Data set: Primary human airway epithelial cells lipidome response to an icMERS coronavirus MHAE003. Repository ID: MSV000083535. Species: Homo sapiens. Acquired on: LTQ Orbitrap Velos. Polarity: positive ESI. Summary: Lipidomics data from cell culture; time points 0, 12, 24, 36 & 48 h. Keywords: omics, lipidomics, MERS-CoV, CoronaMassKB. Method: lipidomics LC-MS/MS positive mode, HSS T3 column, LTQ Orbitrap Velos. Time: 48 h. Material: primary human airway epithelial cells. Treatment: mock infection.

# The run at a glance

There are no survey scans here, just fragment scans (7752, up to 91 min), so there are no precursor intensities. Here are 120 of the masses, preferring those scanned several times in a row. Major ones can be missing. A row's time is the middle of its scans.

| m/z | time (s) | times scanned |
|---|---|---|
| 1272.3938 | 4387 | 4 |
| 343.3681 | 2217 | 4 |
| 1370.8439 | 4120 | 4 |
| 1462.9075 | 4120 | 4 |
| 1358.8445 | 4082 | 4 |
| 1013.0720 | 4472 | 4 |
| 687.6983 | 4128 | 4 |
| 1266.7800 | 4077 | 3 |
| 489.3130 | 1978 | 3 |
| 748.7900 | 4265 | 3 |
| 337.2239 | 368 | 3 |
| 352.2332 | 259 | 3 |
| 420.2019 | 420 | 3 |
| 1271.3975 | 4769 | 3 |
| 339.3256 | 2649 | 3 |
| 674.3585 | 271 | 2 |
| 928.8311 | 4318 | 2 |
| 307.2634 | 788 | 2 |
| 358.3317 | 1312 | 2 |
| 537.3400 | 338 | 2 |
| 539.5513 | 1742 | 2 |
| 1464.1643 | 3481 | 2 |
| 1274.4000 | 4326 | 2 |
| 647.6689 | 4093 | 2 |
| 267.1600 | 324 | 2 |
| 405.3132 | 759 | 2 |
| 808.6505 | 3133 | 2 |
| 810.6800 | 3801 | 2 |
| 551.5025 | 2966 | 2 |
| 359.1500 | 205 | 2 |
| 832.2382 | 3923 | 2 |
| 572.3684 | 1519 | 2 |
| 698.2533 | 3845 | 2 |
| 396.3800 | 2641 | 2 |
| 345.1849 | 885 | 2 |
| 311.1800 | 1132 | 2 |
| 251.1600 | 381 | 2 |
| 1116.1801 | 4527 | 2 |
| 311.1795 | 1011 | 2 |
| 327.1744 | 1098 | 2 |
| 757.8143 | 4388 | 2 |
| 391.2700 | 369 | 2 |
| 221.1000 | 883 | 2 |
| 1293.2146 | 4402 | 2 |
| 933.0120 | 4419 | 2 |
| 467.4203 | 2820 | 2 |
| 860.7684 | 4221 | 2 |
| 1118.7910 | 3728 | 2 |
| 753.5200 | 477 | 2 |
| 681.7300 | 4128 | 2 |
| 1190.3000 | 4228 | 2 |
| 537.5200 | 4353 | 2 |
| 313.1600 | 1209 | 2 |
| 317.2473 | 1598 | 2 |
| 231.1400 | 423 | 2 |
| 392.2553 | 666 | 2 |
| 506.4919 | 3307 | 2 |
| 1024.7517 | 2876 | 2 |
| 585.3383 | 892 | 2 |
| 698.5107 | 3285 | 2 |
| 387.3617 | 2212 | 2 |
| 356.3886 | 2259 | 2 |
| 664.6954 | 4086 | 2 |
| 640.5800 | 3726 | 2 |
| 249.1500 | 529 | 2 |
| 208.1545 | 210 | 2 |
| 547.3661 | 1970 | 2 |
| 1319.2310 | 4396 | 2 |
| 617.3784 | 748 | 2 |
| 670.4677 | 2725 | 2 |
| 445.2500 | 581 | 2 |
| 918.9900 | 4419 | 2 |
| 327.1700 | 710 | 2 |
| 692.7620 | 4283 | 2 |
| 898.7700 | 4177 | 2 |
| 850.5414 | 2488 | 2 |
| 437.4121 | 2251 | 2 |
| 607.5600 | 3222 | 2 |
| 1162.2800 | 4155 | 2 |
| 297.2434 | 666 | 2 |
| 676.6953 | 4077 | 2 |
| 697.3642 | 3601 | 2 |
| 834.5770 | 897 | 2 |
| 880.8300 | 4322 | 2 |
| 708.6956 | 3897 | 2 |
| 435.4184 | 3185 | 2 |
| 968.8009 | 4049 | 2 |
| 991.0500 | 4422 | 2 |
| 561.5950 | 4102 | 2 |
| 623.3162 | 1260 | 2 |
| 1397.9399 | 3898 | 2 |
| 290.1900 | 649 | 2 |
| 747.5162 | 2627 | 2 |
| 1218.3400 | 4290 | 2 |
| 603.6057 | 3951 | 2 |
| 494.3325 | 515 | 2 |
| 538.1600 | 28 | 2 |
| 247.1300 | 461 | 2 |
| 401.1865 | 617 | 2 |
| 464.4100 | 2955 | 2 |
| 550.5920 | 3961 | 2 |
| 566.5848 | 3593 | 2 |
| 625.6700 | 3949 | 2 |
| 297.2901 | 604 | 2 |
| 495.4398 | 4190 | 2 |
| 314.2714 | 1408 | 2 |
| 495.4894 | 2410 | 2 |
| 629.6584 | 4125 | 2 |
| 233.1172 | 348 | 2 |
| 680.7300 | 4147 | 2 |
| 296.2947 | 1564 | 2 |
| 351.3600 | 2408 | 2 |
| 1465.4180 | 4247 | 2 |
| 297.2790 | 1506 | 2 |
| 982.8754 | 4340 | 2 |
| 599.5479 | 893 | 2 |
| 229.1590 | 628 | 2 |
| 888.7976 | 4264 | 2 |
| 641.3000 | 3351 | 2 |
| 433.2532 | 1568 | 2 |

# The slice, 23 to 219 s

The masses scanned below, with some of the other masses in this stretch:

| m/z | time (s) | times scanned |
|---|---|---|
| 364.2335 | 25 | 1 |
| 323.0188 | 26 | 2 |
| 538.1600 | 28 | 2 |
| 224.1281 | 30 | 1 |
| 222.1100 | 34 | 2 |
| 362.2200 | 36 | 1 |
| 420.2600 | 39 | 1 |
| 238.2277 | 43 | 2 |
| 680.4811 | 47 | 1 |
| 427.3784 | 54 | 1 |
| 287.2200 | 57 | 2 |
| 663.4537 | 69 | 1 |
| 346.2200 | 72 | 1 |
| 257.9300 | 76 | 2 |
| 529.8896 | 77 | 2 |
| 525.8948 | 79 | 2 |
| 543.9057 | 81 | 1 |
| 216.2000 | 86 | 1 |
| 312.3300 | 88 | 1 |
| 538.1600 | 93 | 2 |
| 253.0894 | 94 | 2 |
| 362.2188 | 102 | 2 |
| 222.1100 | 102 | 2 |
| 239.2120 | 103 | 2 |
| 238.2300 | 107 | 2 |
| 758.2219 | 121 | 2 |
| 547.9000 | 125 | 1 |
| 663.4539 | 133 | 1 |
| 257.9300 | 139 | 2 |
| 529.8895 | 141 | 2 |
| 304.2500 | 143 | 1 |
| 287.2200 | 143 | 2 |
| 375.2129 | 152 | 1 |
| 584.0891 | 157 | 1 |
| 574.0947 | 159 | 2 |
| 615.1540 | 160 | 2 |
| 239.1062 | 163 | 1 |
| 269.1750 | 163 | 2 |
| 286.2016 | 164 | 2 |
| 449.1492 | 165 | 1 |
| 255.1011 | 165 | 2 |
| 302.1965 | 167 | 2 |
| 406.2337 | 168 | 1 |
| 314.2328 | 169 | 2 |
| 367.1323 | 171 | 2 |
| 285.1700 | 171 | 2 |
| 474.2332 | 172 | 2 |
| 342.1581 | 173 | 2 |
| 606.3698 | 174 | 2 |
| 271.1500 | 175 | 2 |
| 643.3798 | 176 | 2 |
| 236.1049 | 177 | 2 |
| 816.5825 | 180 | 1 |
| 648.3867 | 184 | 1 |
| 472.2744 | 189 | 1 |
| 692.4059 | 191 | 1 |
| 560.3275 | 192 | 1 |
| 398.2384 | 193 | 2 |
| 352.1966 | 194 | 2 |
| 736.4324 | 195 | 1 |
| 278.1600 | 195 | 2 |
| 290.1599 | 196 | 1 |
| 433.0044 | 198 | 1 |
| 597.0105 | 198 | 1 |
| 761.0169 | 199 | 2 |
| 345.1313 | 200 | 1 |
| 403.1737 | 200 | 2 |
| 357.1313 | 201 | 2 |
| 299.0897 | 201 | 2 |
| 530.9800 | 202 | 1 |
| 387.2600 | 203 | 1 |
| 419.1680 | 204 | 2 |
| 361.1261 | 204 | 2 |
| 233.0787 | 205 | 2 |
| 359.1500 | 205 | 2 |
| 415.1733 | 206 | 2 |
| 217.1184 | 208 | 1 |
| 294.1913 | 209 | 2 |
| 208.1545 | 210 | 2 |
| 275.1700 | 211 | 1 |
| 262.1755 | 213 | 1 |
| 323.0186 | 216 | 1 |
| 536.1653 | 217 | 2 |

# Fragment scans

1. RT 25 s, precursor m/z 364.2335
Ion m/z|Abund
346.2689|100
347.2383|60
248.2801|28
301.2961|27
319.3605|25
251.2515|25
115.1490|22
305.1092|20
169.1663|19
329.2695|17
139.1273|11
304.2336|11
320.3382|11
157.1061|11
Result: Fragments with one fitting formula: 115.1490 C8H19+. No confident formula. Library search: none.

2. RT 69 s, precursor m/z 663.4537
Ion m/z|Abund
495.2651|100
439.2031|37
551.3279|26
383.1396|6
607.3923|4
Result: Tris(2,4-di-tert-butylphenyl)phosphate, C42H63O4P, [M+H]+, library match (level 2). SMILES CC(C)(C)c1ccc(OP(=O)(Oc2ccc(C(C)(C)C)cc2C(C)(C)C)Oc2ccc(C(C)(C)C)cc2C(C)(C)C)c(C(C)(C)C)c1.
Peak assignments:
  m/z 383.1396 C22H24O4P+
  m/z 439.2031 C26H32O4P+
  m/z 495.2651 C30H40O4P+ (C12H24 lost)
  m/z 551.3279 C34H48O4P+ (C8H16 lost)
  m/z 607.3923 C38H56O4P+ (C4H8 lost)

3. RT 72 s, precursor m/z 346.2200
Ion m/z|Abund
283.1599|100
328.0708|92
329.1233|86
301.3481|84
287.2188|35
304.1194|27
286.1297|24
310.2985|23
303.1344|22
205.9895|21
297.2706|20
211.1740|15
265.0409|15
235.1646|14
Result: No confident formula. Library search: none.

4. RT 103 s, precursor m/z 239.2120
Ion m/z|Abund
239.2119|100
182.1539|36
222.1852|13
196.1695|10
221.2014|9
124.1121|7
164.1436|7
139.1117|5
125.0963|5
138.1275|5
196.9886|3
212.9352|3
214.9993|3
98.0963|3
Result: The ion is C14H27N2O+. Estimated probability 0.95.
Peak assignments:
  m/z 98.0963 C6H12N+ (C8H15NO lost)
  m/z 124.1121 C8H14N+ (C6H13NO lost)
  m/z 125.0963 C8H13O+ (C6H14N2 lost)
  m/z 138.1275 C9H16N+ (C5H11NO lost)
  m/z 139.1117 C9H15O+ (C5H12N2 lost)
  m/z 164.1436 C11H18N+ (C3H9NO lost)
  m/z 182.1539 C11H20NO+ (C3H7N lost)
  m/z 196.1695 C12H22NO+ (C2H5N lost)
  m/z 221.2014 C14H25N2+ (H2O lost)
  m/z 222.1852 C14H24NO+ (NH3 lost)
  m/z 239.2119 precursor

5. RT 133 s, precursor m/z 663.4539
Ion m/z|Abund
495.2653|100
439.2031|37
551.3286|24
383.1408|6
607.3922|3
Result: Putatively Tris(2,4-di-tert-butylphenyl)phosphate (C42H63O4P, [M+H]+): CC(C)(C)c1ccc(OP(=O)(Oc2ccc(C(C)(C)C)cc2C(C)(C)C)Oc2ccc(C(C)(C)C)cc2C(C)(C)C)c(C(C)(C)C)c1.
Peak assignments:
  m/z 383.1408 C22H24O4P+
  m/z 439.2031 C26H32O4P+
  m/z 495.2653 C30H40O4P+ (C12H24 lost)
  m/z 551.3286 C34H48O4P+ (C8H16 lost)
  m/z 607.3922 C38H56O4P+ (C4H8 lost)

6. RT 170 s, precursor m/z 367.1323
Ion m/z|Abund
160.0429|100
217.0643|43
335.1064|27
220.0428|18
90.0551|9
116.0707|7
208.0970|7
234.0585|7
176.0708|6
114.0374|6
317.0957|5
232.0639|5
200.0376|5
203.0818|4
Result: [M+H]+ of C17H22N2O5S, probably COC(=O)C(NC(=O)Cc1ccccc1)C1NC(C(=O)O)C(C)(C)S1. Estimated probability 0.72. Likely class: Carboxylic acids and derivatives.
Peak assignments:
  m/z 90.0551 C3H8NO2+
  m/z 114.0374 C5H8NS+
  m/z 116.0707 C5H10NO2+
  m/z 160.0429 C6H10NO2S+ from *C1NC(C(=O)O)C(C)(C)S1
  m/z 176.0708 C10H10NO2+ (C7H13NO3S lost)
  m/z 200.0376 C8H10NO3S+ (C9H13NO2 lost)
  m/z 203.0818 C11H11N2O2+ (C6H12O3S lost)
  m/z 208.0970 C11H14NO3+ from *C(NC(=O)Cc1ccccc1)C(=O)OC
  m/z 220.0428 C11H10NO2S+ (C6H13NO3 lost)
  m/z 232.0639 C9H14NO4S+ from *C(C(=O)OC)C1NC(C(=O)O)C(C)(C)S1
  m/z 234.0585 C12H12NO2S+ (C5H11NO3 lost)
  m/z 317.0957 C16H17N2O3S+
  m/z 335.1064 C16H19N2O4S+ (CH4O lost)
Ranked candidates for C17H22N2O5S [M+H]+:
  COC(=O)C(NC(=O)Cc1ccccc1)C1NC(C(=O)O)C(C)(C)S1 (0.72)
  not listed (0.28)

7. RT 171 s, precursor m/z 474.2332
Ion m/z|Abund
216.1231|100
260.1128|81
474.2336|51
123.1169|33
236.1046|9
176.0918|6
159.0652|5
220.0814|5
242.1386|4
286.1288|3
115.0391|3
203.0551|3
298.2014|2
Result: Tentative composition C22H36NO10+. Estimated probability 0.50.
Peak assignments:
  m/z 123.1169 C9H15+
  m/z 159.0652 C7H11O4+
  m/z 176.0918 C7H14NO4+
  m/z 216.1231 C10H18NO4+
  m/z 220.0814 C8H14NO6+
  m/z 242.1386 C12H20NO4+
  m/z 260.1128 C11H18NO6+
  m/z 474.2336 precursor

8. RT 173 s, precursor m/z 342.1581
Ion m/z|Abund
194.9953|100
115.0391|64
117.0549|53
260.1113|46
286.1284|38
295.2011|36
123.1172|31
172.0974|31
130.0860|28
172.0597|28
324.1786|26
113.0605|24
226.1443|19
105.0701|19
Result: Fragments with one fitting formula: 172.0974 C8H14NO3+, 123.1172 C9H15+, 117.0549 C5H9O3+, 115.0391 C5H7O3+, 113.0605 C6H9O2+, 105.0701 C8H9+. Ranked ion formulas (unconfirmed): C13H28NO7S+ 0.08. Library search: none.

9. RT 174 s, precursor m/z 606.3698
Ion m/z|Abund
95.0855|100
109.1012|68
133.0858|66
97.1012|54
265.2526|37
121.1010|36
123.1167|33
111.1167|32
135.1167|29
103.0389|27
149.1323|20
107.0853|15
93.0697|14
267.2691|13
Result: Fragments with one fitting formula: 149.1323 C11H17+, 135.1167 C10H15+, 123.1167 C9H15+, 121.1010 C9H13+, 111.1167 C8H15+, 109.1012 C8H13+, 107.0853 C8H11+, 103.0389 C4H7O3+, 97.1012 C7H13+, 95.0855 C7H11+, 93.0697 C7H9+. No confident formula. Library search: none.

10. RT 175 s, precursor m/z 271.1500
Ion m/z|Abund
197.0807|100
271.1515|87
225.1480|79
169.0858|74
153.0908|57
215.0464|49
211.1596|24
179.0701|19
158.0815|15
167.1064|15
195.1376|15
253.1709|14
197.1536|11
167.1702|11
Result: No confident formula. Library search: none.

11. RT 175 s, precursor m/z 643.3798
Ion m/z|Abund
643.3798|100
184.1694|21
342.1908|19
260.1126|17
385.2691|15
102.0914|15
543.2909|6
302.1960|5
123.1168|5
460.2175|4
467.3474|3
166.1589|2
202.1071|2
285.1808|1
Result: Mass differences fit C6H8O6 to 467.3474. Fragments with one fitting formula: 166.1589 C11H20N+, 123.1168 C9H15+. No confident formula. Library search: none.

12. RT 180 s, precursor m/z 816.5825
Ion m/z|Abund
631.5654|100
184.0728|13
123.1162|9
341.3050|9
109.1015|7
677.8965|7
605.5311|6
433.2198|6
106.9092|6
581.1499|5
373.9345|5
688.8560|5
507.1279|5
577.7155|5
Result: Fragments with one fitting formula: 123.1162 C9H15+, 109.1015 C8H13+. No confident formula. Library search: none.

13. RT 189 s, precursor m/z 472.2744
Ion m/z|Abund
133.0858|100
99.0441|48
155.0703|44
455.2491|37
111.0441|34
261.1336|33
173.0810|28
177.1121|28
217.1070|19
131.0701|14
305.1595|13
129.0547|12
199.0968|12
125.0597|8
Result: Likely formula C20H38O11 ([M+NH4]+, ion C20H42NO11+). Estimated probability 0.80.
Peak assignments:
  m/z 99.0441 C5H7O2+
  m/z 111.0441 C6H7O2+
  m/z 125.0597 C7H9O2+
  m/z 129.0547 C6H9O3+
  m/z 131.0701 C6H11O3+
  m/z 133.0858 C6H13O3+
  m/z 155.0703 C8H11O3+
  m/z 173.0810 C8H13O4+
  m/z 177.1121 C8H17O4+
  m/z 199.0968 C10H15O4+
  m/z 217.1070 C10H17O5+
  m/z 455.2491 C20H39O11+ (NH3 lost)

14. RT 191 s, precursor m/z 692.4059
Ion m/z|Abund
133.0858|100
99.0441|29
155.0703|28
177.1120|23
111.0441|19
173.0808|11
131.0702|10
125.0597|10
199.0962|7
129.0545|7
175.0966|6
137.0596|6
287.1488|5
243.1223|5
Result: Tentative composition C30H62NO16+. Estimated probability 0.52.
Peak assignments:
  m/z 99.0441 C5H7O2+
  m/z 111.0441 C6H7O2+
  m/z 125.0597 C7H9O2+
  m/z 129.0545 C6H9O3+
  m/z 131.0702 C6H11O3+
  m/z 133.0858 C6H13O3+
  m/z 137.0596 C8H9O2+
  m/z 155.0703 C8H11O3+
  m/z 173.0808 C8H13O4+
  m/z 175.0966 C8H15O4+
  m/z 177.1120 C8H17O4+
  m/z 199.0962 C10H15O4+
  m/z 243.1223 C12H19O5+
  m/z 287.1488 C14H23O6+

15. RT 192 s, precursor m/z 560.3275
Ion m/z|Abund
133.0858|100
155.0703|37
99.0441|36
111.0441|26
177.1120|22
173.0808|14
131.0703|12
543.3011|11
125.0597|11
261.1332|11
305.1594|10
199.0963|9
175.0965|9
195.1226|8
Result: Likely formula C24H46O13 ([M+NH4]+, ion C24H50NO13+). Estimated probability 0.81.
Peak assignments:
  m/z 99.0441 C5H7O2+
  m/z 111.0441 C6H7O2+
  m/z 125.0597 C7H9O2+
  m/z 131.0703 C6H11O3+
  m/z 133.0858 C6H13O3+
  m/z 155.0703 C8H11O3+
  m/z 173.0808 C8H13O4+
  m/z 175.0965 C8H15O4+
  m/z 177.1120 C8H17O4+
  m/z 195.1226 C8H19O5+
  m/z 199.0963 C10H15O4+
  m/z 261.1332 C12H21O6+
  m/z 305.1594 C14H25O7+
  m/z 543.3011 C24H47O13+ (NH3 lost)

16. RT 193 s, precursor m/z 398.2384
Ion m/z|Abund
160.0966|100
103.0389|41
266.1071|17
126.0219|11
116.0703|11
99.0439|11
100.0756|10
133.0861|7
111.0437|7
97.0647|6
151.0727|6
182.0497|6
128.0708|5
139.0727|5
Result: Tentative composition C17H36NO9+. This ion alone may not settle the call. Estimated probability 0.57.
Peak assignments:
  m/z 97.0647 C6H9O+
  m/z 99.0439 C5H7O2+
  m/z 103.0389 C4H7O3+
  m/z 111.0437 C6H7O2+
  m/z 133.0861 C6H13O3+
  m/z 160.0966 C7H14NO3+

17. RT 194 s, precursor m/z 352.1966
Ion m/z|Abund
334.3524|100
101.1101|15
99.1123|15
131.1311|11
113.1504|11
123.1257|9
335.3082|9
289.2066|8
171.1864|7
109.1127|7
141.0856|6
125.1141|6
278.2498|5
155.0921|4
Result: The ion is C15H30NO8+. This scan alone may not settle the call. Some main peaks are unassigned, so the spectrum may be mixed.

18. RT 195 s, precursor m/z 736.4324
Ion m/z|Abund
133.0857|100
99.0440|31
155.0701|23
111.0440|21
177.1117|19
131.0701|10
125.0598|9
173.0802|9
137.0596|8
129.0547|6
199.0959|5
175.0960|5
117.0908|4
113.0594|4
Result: Tentative composition C32H66NO17+. Estimated probability 0.57.
Peak assignments:
  m/z 99.0440 C5H7O2+
  m/z 111.0440 C6H7O2+
  m/z 117.0908 C6H13O2+
  m/z 125.0598 C7H9O2+
  m/z 129.0547 C6H9O3+
  m/z 131.0701 C6H11O3+
  m/z 133.0857 C6H13O3+
  m/z 137.0596 C8H9O2+
  m/z 155.0701 C8H11O3+
  m/z 173.0802 C8H13O4+
  m/z 175.0960 C8H15O4+
  m/z 177.1117 C8H17O4+
  m/z 199.0959 C10H15O4+

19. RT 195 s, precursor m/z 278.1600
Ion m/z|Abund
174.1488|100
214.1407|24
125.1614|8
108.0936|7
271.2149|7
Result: Tentative composition C12H24NO6+. This ion alone may not settle the call. Estimated probability 0.53.
Peak assignments:
  m/z 174.1488 C9H20NO2+ (C3H4O4 lost)

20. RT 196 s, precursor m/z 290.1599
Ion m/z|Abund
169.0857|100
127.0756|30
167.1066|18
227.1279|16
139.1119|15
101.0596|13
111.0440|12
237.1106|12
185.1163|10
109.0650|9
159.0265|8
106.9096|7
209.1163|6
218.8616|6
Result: Likely formula C13H20O6 ([M+NH4]+, ion C13H24NO6+). Estimated probability 0.90.
Peak assignments:
  m/z 101.0596 C5H9O2+ (C8H15NO4 lost)
  m/z 109.0650 C7H9O+ (C6H15NO5 lost)
  m/z 111.0440 C6H7O2+ (C7H17NO4 lost)
  m/z 127.0756 C7H11O2+ (C6H13NO4 lost)
  m/z 139.1119 C9H15O+ (C4H9NO5 lost)
  m/z 167.1066 C10H15O2+ (C3H9NO4 lost)
  m/z 169.0857 C9H13O3+ (C4H11NO3 lost)
  m/z 185.1163 C10H17O3+ (C3H7NO3 lost)
  m/z 209.1163 C12H17O3+
  m/z 227.1279 C12H19O4+ (CH5NO2 lost)
  m/z 237.1106 C13H17O4+ (2 H2O + NH3 lost)
Ranked candidates for C13H20O6 [M+NH4]+:
  6,8-dioxotridecanedioic acid, O=C(O)CCCCC(=O)CC(=O)CCCCC(=O)O (0.05)
  CCC1CC(=O)OC(C)CC(=O)OC(C)CC(=O)O1 (0.03)
  CC(C)(CC(=O)CC(=O)CC(C)(C)C(=O)O)C(=O)O (in silico) (0.03)
  not listed (0.89)

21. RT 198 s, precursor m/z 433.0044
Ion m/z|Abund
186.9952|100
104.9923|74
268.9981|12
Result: Likely salt cluster ion: C10H15O10Na6+. Estimated probability 0.87.

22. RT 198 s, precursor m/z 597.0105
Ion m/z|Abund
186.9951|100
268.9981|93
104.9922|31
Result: Likely salt cluster ion: C14H21O14Na8+. Estimated probability 0.94.

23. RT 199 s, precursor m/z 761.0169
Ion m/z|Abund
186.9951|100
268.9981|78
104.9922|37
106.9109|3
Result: Likely salt cluster ion: C18H27O18Na10+. Estimated probability 0.85.

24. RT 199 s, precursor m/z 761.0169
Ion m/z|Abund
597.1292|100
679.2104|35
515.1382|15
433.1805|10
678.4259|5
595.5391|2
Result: Likely salt cluster ion: C18H27O18Na10+. This scan alone may not settle the call. Estimated probability 0.84.

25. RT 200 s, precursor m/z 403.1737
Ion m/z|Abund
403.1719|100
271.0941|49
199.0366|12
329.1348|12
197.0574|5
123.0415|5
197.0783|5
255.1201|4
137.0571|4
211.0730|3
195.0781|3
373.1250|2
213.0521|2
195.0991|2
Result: Ranked ion formulas (unconfirmed): C20H28NaO7+ 0.08. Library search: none.

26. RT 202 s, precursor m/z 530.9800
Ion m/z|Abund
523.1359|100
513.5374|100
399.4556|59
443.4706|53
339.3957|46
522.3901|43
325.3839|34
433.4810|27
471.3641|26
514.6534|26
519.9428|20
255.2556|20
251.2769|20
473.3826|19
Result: Reads as inorganic or metal-containing ion. This scan alone may not settle the call. Estimated probability 0.68.

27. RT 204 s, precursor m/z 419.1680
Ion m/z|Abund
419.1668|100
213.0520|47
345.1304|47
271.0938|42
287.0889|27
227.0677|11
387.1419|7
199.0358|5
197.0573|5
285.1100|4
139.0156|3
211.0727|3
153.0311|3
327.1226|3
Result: Mass differences fit CH4O to 387.1419. Ranked ion formulas (unconfirmed): C20H28NaO8+ 0.14. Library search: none.

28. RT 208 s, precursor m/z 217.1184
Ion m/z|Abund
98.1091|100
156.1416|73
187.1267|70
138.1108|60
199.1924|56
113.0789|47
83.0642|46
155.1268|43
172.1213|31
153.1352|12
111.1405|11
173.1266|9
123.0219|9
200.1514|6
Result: Tentative composition C9H17N2O4+. Some main peaks are unassigned, so the spectrum may be mixed.

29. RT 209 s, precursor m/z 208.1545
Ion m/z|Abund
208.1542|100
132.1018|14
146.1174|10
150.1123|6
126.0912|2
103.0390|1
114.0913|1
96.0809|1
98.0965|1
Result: The ion is C9H22NO4+. Estimated probability 1.00.
Peak assignments:
  m/z 96.0809 C6H10N+
  m/z 98.0965 C6H12N+
  m/z 103.0390 C4H7O3+
  m/z 114.0913 C6H12NO+
  m/z 126.0912 C7H12NO+
  m/z 132.1018 C6H14NO2+ (C3H8O2 lost)
  m/z 146.1174 C7H16NO2+ (C2H6O2 lost)
  m/z 150.1123 C6H16NO3+ (C3H6O lost)
  m/z 208.1542 precursor
Ranked candidates for C9H22NO4 [M]+:
  tris(2-hydroxyethyl)-(2-hydroxypropyl)azanium, CC(O)C[N+](CCO)(CCO)CCO (0.19)
  tris(2-hydroxyethyl)-(3-hydroxypropyl)azanium, OCCC[N+](CCO)(CCO)CCO (0.09)
  not listed (0.72)

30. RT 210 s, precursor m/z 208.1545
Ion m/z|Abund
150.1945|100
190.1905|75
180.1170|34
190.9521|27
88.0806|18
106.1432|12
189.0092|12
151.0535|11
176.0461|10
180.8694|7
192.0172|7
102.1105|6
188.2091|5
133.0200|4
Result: The ion is C9H22NO4+. This scan alone may not settle the call. Some main peaks are unassigned, so the spectrum may be mixed.

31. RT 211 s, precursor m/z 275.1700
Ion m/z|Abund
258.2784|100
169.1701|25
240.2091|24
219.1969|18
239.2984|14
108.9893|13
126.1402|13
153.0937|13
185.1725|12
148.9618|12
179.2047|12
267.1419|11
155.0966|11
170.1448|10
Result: No confident formula. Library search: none.

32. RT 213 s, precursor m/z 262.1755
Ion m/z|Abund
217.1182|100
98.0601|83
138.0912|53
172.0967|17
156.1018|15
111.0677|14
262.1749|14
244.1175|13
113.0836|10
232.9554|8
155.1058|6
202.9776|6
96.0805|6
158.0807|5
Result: Mass differences fit C2H7N to 217.1182. Fragments with one fitting formula: 96.0805 C6H10N+. Ranked ion formulas (unconfirmed): C11H24N3O4+ 0.21. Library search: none.

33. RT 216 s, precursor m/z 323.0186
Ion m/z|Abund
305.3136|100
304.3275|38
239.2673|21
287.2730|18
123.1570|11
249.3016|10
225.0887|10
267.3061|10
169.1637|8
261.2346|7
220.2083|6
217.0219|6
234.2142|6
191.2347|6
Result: Tentative composition C9H13N2O7P2+. Some main peaks are unassigned, so the spectrum may be mixed.

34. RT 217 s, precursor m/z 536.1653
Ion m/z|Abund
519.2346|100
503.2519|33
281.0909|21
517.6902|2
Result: Reads as siloxane background ion. This scan alone may not settle the call. Estimated probability 0.93.

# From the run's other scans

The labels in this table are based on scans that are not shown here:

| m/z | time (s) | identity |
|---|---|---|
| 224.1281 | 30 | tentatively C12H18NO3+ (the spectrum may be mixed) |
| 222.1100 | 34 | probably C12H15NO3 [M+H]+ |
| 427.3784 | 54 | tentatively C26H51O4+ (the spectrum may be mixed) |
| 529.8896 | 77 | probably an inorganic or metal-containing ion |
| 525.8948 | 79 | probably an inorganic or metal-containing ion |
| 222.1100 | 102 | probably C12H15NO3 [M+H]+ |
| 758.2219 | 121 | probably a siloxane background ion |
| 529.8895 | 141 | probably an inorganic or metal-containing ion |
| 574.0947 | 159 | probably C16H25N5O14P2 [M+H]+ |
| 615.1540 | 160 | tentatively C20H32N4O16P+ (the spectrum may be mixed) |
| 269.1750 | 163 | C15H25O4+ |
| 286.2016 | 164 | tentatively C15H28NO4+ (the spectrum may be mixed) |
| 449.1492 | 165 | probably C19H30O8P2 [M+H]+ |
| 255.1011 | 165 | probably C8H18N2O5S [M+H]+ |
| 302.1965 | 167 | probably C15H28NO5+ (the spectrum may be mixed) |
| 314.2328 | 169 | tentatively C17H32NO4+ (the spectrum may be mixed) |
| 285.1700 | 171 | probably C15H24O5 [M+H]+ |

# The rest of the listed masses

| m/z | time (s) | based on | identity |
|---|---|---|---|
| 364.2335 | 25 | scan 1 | no label |
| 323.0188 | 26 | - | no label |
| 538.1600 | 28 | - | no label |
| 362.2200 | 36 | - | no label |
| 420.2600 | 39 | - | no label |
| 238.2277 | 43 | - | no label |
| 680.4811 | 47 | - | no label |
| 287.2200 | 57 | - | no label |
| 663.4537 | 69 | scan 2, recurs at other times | putatively Tris(2,4-di-tert-butylphenyl)phosphate, C42H63O4P [M+H]+, usually a lab contaminant (perhaps background, or a peak's tail) |
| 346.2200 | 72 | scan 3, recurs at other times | no label (perhaps background, or a peak's tail) |
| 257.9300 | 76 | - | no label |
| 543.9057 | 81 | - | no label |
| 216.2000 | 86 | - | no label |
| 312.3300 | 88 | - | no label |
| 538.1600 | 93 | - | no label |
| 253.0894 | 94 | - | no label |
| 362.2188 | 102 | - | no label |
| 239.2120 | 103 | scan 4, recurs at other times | C14H27N2O+ (perhaps background, or a peak's tail) |
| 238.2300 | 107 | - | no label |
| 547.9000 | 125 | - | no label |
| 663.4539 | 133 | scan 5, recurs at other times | putatively Tris(2,4-di-tert-butylphenyl)phosphate, C42H63O4P [M+H]+, usually a lab contaminant (perhaps background, or a peak's tail) |
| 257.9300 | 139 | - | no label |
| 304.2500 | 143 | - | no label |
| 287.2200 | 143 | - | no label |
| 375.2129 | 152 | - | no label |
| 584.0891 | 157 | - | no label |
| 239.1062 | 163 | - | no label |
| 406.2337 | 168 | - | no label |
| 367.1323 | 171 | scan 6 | likely COC(=O)C(NC(=O)Cc1ccccc1)C1NC(C(=O)O)C(C)(C)S1, C17H22N2O5S [M+H]+ |
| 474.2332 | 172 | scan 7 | tentatively C22H36NO10+ |
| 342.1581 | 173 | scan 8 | no label |
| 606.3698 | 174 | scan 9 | no label |
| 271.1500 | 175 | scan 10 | no label |
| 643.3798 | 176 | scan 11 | no label |
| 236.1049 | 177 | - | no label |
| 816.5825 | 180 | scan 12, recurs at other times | no label (perhaps background, or a peak's tail) |
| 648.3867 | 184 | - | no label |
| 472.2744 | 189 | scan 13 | probably C20H38O11 [M+NH4]+ |
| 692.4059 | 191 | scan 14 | tentatively C30H62NO16+ |
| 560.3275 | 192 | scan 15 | probably C24H46O13 [M+NH4]+ |
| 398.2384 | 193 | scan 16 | tentatively C17H36NO9+ |
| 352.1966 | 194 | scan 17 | probably C15H30NO8+ (the spectrum may be mixed) |
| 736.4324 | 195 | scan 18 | tentatively C32H66NO17+ |
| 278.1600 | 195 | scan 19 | tentatively C12H24NO6+ |
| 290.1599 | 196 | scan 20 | probably C13H20O6 [M+NH4]+ |
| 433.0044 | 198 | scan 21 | probably a salt cluster ion |
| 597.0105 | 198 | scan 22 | probably a salt cluster ion |
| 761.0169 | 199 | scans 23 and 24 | probably a salt cluster ion |
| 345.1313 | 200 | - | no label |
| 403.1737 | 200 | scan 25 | no label |
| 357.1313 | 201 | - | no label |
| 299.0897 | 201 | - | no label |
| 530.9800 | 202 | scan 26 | probably an inorganic or metal-containing ion |
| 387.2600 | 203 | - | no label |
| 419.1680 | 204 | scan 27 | no label |
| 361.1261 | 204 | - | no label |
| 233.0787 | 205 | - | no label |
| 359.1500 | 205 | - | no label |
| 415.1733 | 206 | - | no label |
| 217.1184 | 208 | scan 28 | tentatively C9H17N2O4+ (the spectrum may be mixed) |
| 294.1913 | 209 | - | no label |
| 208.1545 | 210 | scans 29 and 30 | C9H22NO4+ |
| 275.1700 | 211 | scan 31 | no label |
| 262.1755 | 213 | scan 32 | no label |
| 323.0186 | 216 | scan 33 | tentatively C9H13N2O7P2+ (the spectrum may be mixed) |
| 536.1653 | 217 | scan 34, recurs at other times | probably a siloxane background ion (perhaps background, or a peak's tail) |